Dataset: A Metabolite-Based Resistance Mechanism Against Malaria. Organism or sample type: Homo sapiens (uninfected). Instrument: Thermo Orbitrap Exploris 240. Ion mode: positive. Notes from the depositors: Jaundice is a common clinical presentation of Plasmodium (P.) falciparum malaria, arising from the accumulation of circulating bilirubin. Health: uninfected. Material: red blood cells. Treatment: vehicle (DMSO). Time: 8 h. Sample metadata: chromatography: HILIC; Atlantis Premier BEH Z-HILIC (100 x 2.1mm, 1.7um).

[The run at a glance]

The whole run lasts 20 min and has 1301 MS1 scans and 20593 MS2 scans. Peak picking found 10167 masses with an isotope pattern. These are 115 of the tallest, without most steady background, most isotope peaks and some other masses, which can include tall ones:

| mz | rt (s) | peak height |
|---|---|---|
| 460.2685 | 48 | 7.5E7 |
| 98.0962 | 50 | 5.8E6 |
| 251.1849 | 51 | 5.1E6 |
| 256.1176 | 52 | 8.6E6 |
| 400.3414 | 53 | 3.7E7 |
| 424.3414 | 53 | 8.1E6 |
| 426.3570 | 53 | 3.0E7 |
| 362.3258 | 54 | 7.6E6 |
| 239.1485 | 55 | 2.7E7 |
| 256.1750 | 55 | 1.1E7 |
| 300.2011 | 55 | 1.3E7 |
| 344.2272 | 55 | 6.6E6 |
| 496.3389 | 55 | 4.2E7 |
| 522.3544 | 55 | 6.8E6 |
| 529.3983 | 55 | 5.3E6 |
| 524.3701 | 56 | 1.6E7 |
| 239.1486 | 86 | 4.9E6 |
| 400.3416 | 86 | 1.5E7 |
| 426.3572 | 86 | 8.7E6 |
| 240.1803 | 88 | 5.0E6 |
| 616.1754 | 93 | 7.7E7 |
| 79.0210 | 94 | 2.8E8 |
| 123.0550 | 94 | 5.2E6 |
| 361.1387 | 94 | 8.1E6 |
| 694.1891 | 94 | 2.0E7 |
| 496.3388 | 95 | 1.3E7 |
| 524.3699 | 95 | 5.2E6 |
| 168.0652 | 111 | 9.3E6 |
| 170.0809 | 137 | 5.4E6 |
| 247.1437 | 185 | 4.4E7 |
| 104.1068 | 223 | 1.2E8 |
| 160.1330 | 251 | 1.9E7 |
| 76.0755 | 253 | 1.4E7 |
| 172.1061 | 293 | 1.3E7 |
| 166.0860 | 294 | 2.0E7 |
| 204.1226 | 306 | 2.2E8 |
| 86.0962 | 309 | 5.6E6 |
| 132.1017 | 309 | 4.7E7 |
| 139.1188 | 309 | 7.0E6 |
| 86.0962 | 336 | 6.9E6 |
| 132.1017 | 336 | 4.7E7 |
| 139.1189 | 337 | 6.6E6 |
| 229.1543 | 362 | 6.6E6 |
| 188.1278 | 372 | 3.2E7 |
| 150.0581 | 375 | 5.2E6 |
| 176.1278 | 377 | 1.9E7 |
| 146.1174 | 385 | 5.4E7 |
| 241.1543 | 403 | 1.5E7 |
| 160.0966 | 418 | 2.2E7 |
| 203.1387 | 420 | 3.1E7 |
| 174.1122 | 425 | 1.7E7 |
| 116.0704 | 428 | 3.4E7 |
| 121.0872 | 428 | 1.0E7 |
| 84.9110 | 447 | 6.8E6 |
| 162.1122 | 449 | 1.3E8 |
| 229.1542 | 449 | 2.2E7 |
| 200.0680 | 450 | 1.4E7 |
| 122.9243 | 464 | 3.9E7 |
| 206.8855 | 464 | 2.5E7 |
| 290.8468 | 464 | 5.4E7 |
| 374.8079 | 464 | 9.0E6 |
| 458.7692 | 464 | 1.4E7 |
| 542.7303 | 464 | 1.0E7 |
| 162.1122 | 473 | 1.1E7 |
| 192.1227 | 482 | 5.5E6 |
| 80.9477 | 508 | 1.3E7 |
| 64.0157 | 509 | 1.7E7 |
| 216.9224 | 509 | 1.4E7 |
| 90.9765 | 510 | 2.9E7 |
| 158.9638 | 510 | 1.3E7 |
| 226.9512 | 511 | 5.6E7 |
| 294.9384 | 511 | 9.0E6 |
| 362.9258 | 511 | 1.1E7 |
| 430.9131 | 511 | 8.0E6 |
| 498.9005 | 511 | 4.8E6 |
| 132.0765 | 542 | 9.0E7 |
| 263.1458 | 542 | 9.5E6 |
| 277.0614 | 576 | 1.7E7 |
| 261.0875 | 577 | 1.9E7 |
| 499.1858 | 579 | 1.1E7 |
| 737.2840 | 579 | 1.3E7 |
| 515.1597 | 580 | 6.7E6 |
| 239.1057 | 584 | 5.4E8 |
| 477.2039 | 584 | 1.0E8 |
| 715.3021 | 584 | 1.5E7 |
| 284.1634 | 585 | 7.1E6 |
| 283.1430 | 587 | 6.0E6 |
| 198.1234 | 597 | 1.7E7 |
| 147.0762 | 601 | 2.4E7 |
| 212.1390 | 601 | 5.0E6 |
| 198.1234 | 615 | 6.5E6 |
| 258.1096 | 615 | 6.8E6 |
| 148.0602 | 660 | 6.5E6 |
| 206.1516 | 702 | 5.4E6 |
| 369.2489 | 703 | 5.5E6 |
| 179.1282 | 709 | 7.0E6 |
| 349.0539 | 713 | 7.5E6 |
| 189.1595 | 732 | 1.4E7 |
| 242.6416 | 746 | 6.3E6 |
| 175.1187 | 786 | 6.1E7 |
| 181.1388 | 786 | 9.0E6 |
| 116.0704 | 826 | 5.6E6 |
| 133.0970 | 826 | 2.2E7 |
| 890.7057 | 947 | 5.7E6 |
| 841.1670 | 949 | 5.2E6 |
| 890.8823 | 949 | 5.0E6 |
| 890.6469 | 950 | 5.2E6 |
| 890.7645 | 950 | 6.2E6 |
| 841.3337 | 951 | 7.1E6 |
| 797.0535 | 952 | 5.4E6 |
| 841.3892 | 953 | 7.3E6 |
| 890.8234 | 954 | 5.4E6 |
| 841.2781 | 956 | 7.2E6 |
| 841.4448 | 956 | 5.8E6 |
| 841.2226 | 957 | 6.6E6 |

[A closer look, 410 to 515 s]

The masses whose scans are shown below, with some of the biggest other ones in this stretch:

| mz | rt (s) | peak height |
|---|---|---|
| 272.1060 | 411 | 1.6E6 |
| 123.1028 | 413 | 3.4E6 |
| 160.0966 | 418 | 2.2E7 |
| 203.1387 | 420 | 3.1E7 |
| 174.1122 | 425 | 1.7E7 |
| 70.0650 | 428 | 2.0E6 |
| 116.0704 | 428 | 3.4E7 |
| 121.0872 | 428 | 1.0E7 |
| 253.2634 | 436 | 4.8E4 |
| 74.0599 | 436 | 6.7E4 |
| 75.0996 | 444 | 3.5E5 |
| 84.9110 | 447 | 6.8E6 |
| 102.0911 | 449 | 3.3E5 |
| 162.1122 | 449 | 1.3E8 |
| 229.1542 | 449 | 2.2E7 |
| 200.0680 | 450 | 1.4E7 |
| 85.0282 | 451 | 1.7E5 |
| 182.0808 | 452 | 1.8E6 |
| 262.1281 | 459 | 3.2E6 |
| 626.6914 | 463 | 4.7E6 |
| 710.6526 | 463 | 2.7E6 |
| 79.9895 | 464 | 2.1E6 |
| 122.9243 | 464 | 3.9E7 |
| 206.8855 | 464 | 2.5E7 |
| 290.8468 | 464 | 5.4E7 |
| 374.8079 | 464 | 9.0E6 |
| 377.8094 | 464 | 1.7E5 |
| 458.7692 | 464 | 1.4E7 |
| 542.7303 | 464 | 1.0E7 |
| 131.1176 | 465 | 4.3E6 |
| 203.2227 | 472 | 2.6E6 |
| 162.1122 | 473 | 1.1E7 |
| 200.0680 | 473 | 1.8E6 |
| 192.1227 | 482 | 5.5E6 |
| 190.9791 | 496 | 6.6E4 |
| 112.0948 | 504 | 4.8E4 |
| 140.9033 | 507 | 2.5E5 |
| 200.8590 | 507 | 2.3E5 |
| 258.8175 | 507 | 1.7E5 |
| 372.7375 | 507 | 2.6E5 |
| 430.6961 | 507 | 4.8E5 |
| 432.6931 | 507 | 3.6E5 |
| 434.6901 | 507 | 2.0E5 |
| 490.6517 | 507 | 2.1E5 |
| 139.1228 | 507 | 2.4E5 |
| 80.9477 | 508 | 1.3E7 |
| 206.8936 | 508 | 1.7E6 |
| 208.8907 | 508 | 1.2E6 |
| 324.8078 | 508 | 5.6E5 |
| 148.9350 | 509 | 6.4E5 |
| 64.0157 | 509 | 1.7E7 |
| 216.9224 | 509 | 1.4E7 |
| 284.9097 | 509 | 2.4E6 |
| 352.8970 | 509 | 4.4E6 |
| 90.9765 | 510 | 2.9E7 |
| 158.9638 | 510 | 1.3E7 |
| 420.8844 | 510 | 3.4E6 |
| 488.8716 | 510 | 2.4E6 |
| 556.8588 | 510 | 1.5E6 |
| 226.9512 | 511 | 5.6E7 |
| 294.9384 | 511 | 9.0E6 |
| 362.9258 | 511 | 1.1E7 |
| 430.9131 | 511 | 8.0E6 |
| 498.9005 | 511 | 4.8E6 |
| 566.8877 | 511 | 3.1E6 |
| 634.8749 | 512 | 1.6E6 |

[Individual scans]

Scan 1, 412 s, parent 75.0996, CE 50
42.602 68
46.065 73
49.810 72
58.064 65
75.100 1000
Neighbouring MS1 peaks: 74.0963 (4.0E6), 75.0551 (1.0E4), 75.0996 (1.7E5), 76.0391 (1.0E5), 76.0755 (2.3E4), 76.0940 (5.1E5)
Composition C4H12N+; not identified further. The selected precursor is its M+1 isotope peak.

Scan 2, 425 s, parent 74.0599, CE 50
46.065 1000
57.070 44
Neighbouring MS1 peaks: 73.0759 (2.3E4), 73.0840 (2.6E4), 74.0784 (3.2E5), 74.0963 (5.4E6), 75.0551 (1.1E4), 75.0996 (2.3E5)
Neutral losses: CO to 46.065. C3H8NO+; most likely C3H7NO as [M+H]+. No structure assigned. The spectrum may be mixed.
Chance of each structure for C3H7NO [M+H]+:
- Dimethylformamide, CN(C)C=O: 0.49
- N-Methylacetamide, CNC(C)=O: 0.11
- not listed: 0.40

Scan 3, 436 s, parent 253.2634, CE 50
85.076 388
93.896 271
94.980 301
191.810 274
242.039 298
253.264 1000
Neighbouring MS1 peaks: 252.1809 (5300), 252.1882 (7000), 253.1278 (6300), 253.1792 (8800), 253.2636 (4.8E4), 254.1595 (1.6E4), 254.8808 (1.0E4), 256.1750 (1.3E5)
Best ion formula, uncertain: C16H33N2+.

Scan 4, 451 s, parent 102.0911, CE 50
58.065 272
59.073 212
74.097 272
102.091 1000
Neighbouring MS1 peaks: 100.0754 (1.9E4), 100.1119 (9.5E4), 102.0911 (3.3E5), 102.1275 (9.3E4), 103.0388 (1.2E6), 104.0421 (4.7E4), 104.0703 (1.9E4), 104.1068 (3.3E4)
Assigned product ions: 74.097 C4H12N+, 58.065 C3H8N+. Composition C5H12NO+; not identified further. Possibly formed in the source.

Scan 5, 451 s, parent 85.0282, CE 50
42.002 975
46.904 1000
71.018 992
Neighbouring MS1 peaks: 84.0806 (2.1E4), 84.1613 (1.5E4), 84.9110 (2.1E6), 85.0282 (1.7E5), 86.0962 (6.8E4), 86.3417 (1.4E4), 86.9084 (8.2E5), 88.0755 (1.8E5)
Composition C4H5O2+; not identified further. Possibly formed in the source. The spectrum may be mixed.

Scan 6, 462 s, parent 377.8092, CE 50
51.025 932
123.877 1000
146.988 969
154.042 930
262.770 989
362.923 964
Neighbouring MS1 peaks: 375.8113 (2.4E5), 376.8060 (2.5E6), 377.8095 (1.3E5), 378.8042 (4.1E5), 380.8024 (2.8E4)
Reads as inorganic or metal-containing ion.

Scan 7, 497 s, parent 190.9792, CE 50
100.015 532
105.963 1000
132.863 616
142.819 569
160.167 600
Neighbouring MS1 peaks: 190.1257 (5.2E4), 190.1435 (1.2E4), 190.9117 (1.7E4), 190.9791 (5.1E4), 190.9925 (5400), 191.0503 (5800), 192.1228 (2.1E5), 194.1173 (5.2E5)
Reads as inorganic or metal-containing ion.

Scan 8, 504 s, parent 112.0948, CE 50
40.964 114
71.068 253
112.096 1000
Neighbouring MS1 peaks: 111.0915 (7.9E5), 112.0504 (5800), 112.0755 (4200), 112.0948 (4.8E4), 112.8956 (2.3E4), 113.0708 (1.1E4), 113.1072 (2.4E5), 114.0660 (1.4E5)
Composition C6H11N2+; not identified further. The selected precursor is its M+1 isotope peak.

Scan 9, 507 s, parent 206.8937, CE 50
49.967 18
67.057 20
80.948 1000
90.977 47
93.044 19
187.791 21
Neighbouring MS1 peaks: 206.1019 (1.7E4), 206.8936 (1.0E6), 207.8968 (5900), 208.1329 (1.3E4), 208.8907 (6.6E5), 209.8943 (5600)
Reads as inorganic or metal-containing ion.

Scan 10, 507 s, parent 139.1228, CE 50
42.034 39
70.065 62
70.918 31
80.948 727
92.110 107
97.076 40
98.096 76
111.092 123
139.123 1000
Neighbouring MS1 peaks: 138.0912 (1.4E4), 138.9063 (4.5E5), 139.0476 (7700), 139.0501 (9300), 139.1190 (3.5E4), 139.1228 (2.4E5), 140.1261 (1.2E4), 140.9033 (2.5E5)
Assigned ions: 111.092 C6H11N2+, 98.096 C6H12N+, 70.065 C4H8N+. Best ion formula, uncertain: C8H15N2+. The spectrum may be mixed.

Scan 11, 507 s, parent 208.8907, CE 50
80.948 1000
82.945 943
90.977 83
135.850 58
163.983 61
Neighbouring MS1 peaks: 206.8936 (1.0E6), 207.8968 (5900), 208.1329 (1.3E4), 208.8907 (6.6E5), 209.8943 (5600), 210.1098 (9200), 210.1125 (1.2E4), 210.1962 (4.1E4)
Reads as inorganic or metal-containing ion.

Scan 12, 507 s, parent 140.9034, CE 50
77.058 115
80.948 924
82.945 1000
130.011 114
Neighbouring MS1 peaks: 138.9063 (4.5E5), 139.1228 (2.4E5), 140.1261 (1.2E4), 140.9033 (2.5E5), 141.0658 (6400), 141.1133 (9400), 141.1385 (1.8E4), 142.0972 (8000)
Composition CHCl3Na+; not identified further. This scan alone may not settle the call. Much of the strong signal is not assigned to this ion.

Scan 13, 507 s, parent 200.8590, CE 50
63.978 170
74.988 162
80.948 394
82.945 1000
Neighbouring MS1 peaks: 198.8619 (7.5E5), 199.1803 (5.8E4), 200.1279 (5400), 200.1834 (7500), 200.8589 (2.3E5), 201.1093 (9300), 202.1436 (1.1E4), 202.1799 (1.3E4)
Reads as inorganic or metal-containing ion.

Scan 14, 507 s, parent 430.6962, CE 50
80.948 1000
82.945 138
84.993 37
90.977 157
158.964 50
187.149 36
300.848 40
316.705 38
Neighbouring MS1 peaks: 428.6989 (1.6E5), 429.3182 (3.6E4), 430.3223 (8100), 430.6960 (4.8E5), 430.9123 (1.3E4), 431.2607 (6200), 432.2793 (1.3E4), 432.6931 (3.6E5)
Reads as inorganic or metal-containing ion.

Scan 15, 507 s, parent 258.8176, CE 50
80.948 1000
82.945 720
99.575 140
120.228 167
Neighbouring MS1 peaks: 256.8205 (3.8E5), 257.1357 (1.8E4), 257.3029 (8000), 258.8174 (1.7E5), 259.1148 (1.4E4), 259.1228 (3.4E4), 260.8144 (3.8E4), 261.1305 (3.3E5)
Composition C2H2Cl6Na+; not identified further. This ion alone may not settle the call. Much of the strong signal is not assigned to this ion.

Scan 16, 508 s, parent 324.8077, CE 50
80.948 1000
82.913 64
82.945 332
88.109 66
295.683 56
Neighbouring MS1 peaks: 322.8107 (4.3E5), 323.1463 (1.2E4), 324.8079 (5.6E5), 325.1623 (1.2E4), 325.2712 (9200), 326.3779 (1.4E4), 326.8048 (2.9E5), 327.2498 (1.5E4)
Reads as inorganic or metal-containing ion. This scan alone may not settle the call.

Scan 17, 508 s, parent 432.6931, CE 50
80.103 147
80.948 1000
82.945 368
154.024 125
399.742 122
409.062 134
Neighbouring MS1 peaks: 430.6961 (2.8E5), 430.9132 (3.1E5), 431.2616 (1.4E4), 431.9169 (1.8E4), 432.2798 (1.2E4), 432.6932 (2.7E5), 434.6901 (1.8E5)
Reads as inorganic or metal-containing ion.

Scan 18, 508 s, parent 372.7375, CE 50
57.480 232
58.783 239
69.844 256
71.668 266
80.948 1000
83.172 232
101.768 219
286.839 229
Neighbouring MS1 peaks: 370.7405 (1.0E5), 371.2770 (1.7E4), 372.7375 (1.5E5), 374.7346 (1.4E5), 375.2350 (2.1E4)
Reads as inorganic or metal-containing ion. This scan alone may not settle the call.

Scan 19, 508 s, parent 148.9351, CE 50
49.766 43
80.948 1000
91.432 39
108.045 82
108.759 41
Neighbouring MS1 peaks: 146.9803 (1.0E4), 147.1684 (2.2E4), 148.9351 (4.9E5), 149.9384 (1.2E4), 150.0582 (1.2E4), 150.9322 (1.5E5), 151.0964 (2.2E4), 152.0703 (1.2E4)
Reads as salt cluster ion (CHO2ClNa3+). This scan alone may not settle the call.

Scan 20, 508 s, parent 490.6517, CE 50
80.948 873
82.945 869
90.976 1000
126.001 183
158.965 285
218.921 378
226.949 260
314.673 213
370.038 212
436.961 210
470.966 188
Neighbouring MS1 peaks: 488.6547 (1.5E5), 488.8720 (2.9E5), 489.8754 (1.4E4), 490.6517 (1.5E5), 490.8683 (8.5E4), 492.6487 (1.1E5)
Reads as inorganic or metal-containing ion.

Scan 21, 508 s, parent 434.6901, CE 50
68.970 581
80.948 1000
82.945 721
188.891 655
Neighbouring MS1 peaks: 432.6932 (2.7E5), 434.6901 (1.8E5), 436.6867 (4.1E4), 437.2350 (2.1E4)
Reads as inorganic or metal-containing ion.

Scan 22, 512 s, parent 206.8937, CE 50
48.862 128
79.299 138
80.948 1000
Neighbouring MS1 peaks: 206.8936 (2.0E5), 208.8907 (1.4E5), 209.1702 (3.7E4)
Reads as salt cluster ion (CHO2Cl2Na4+). This scan alone may not settle the call.

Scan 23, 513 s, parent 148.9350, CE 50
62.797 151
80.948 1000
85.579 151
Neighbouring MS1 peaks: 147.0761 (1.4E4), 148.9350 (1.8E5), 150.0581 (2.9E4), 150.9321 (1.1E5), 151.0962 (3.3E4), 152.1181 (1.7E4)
Reads as salt cluster ion (CHO2ClNa3+). This scan alone may not settle the call.

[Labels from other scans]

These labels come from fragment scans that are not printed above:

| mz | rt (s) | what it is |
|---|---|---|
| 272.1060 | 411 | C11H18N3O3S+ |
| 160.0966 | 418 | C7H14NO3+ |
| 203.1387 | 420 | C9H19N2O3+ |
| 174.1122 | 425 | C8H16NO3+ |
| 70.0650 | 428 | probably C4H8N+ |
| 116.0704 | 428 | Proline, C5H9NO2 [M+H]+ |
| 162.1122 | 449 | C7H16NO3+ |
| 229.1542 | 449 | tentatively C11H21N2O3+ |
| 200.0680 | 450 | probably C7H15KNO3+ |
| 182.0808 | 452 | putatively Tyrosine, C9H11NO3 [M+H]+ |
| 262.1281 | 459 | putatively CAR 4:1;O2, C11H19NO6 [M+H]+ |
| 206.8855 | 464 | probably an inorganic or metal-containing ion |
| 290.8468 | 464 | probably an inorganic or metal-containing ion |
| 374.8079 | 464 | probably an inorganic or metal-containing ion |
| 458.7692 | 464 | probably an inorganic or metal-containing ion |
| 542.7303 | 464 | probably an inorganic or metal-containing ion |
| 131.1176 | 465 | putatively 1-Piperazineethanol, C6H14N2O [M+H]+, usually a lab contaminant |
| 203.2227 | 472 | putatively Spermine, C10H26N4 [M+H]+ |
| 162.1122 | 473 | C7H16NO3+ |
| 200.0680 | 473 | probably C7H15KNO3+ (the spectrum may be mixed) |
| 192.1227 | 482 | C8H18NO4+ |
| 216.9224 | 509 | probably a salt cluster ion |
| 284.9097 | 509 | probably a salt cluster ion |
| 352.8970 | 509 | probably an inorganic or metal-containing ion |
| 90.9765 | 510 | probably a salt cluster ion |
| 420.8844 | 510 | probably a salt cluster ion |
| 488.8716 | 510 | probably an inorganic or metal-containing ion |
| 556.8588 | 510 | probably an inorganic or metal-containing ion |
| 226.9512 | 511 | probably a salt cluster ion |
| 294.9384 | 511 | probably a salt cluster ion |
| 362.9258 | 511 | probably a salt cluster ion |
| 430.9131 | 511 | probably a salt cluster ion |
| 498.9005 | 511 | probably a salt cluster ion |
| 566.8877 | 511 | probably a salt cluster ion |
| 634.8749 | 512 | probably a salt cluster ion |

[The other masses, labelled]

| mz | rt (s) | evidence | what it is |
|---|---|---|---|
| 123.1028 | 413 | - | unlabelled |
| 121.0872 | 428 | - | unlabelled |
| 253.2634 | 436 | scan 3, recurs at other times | tentatively C16H33N2+ (perhaps background, or a peak's tail) |
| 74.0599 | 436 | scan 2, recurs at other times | probably C3H7NO [M+H]+ (the spectrum may be mixed) (perhaps background, or a peak's tail) |
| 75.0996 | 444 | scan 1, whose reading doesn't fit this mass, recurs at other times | unlabelled (perhaps background, or a peak's tail) |
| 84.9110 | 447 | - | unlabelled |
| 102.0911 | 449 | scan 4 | C5H12NO+ |
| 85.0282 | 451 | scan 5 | probably C4H5O2+ (the spectrum may be mixed) |
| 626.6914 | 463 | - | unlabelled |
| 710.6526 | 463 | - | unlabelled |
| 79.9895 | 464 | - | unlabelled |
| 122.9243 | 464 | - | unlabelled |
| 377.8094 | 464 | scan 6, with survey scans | probably an isotope peak of 374.8079 |
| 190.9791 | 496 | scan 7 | probably an inorganic or metal-containing ion |
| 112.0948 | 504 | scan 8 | perhaps an isotope peak of C6H11N2+ |
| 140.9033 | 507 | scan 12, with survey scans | probably an isotope peak of 138.9063, and not the ion that its scan alone suggests |
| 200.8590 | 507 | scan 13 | probably an inorganic or metal-containing ion |
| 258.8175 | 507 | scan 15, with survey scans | probably an isotope peak of 256.8205, and not the ion that its scan alone suggests |
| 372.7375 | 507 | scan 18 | probably an inorganic or metal-containing ion |
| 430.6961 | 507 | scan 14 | probably an inorganic or metal-containing ion |
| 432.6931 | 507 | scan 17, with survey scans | probably an isotope peak of 430.6961 |
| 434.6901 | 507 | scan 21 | probably an inorganic or metal-containing ion |
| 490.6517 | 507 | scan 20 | probably an inorganic or metal-containing ion |
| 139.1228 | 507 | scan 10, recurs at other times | tentatively C8H15N2+ (the spectrum may be mixed) (perhaps background, or a peak's tail) |
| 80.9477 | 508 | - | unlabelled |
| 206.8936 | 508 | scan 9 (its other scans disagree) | probably an inorganic or metal-containing ion |
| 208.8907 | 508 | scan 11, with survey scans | probably an isotope peak of 206.8936 |
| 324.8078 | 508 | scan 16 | probably an inorganic or metal-containing ion |
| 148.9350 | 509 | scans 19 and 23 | probably a salt cluster ion |
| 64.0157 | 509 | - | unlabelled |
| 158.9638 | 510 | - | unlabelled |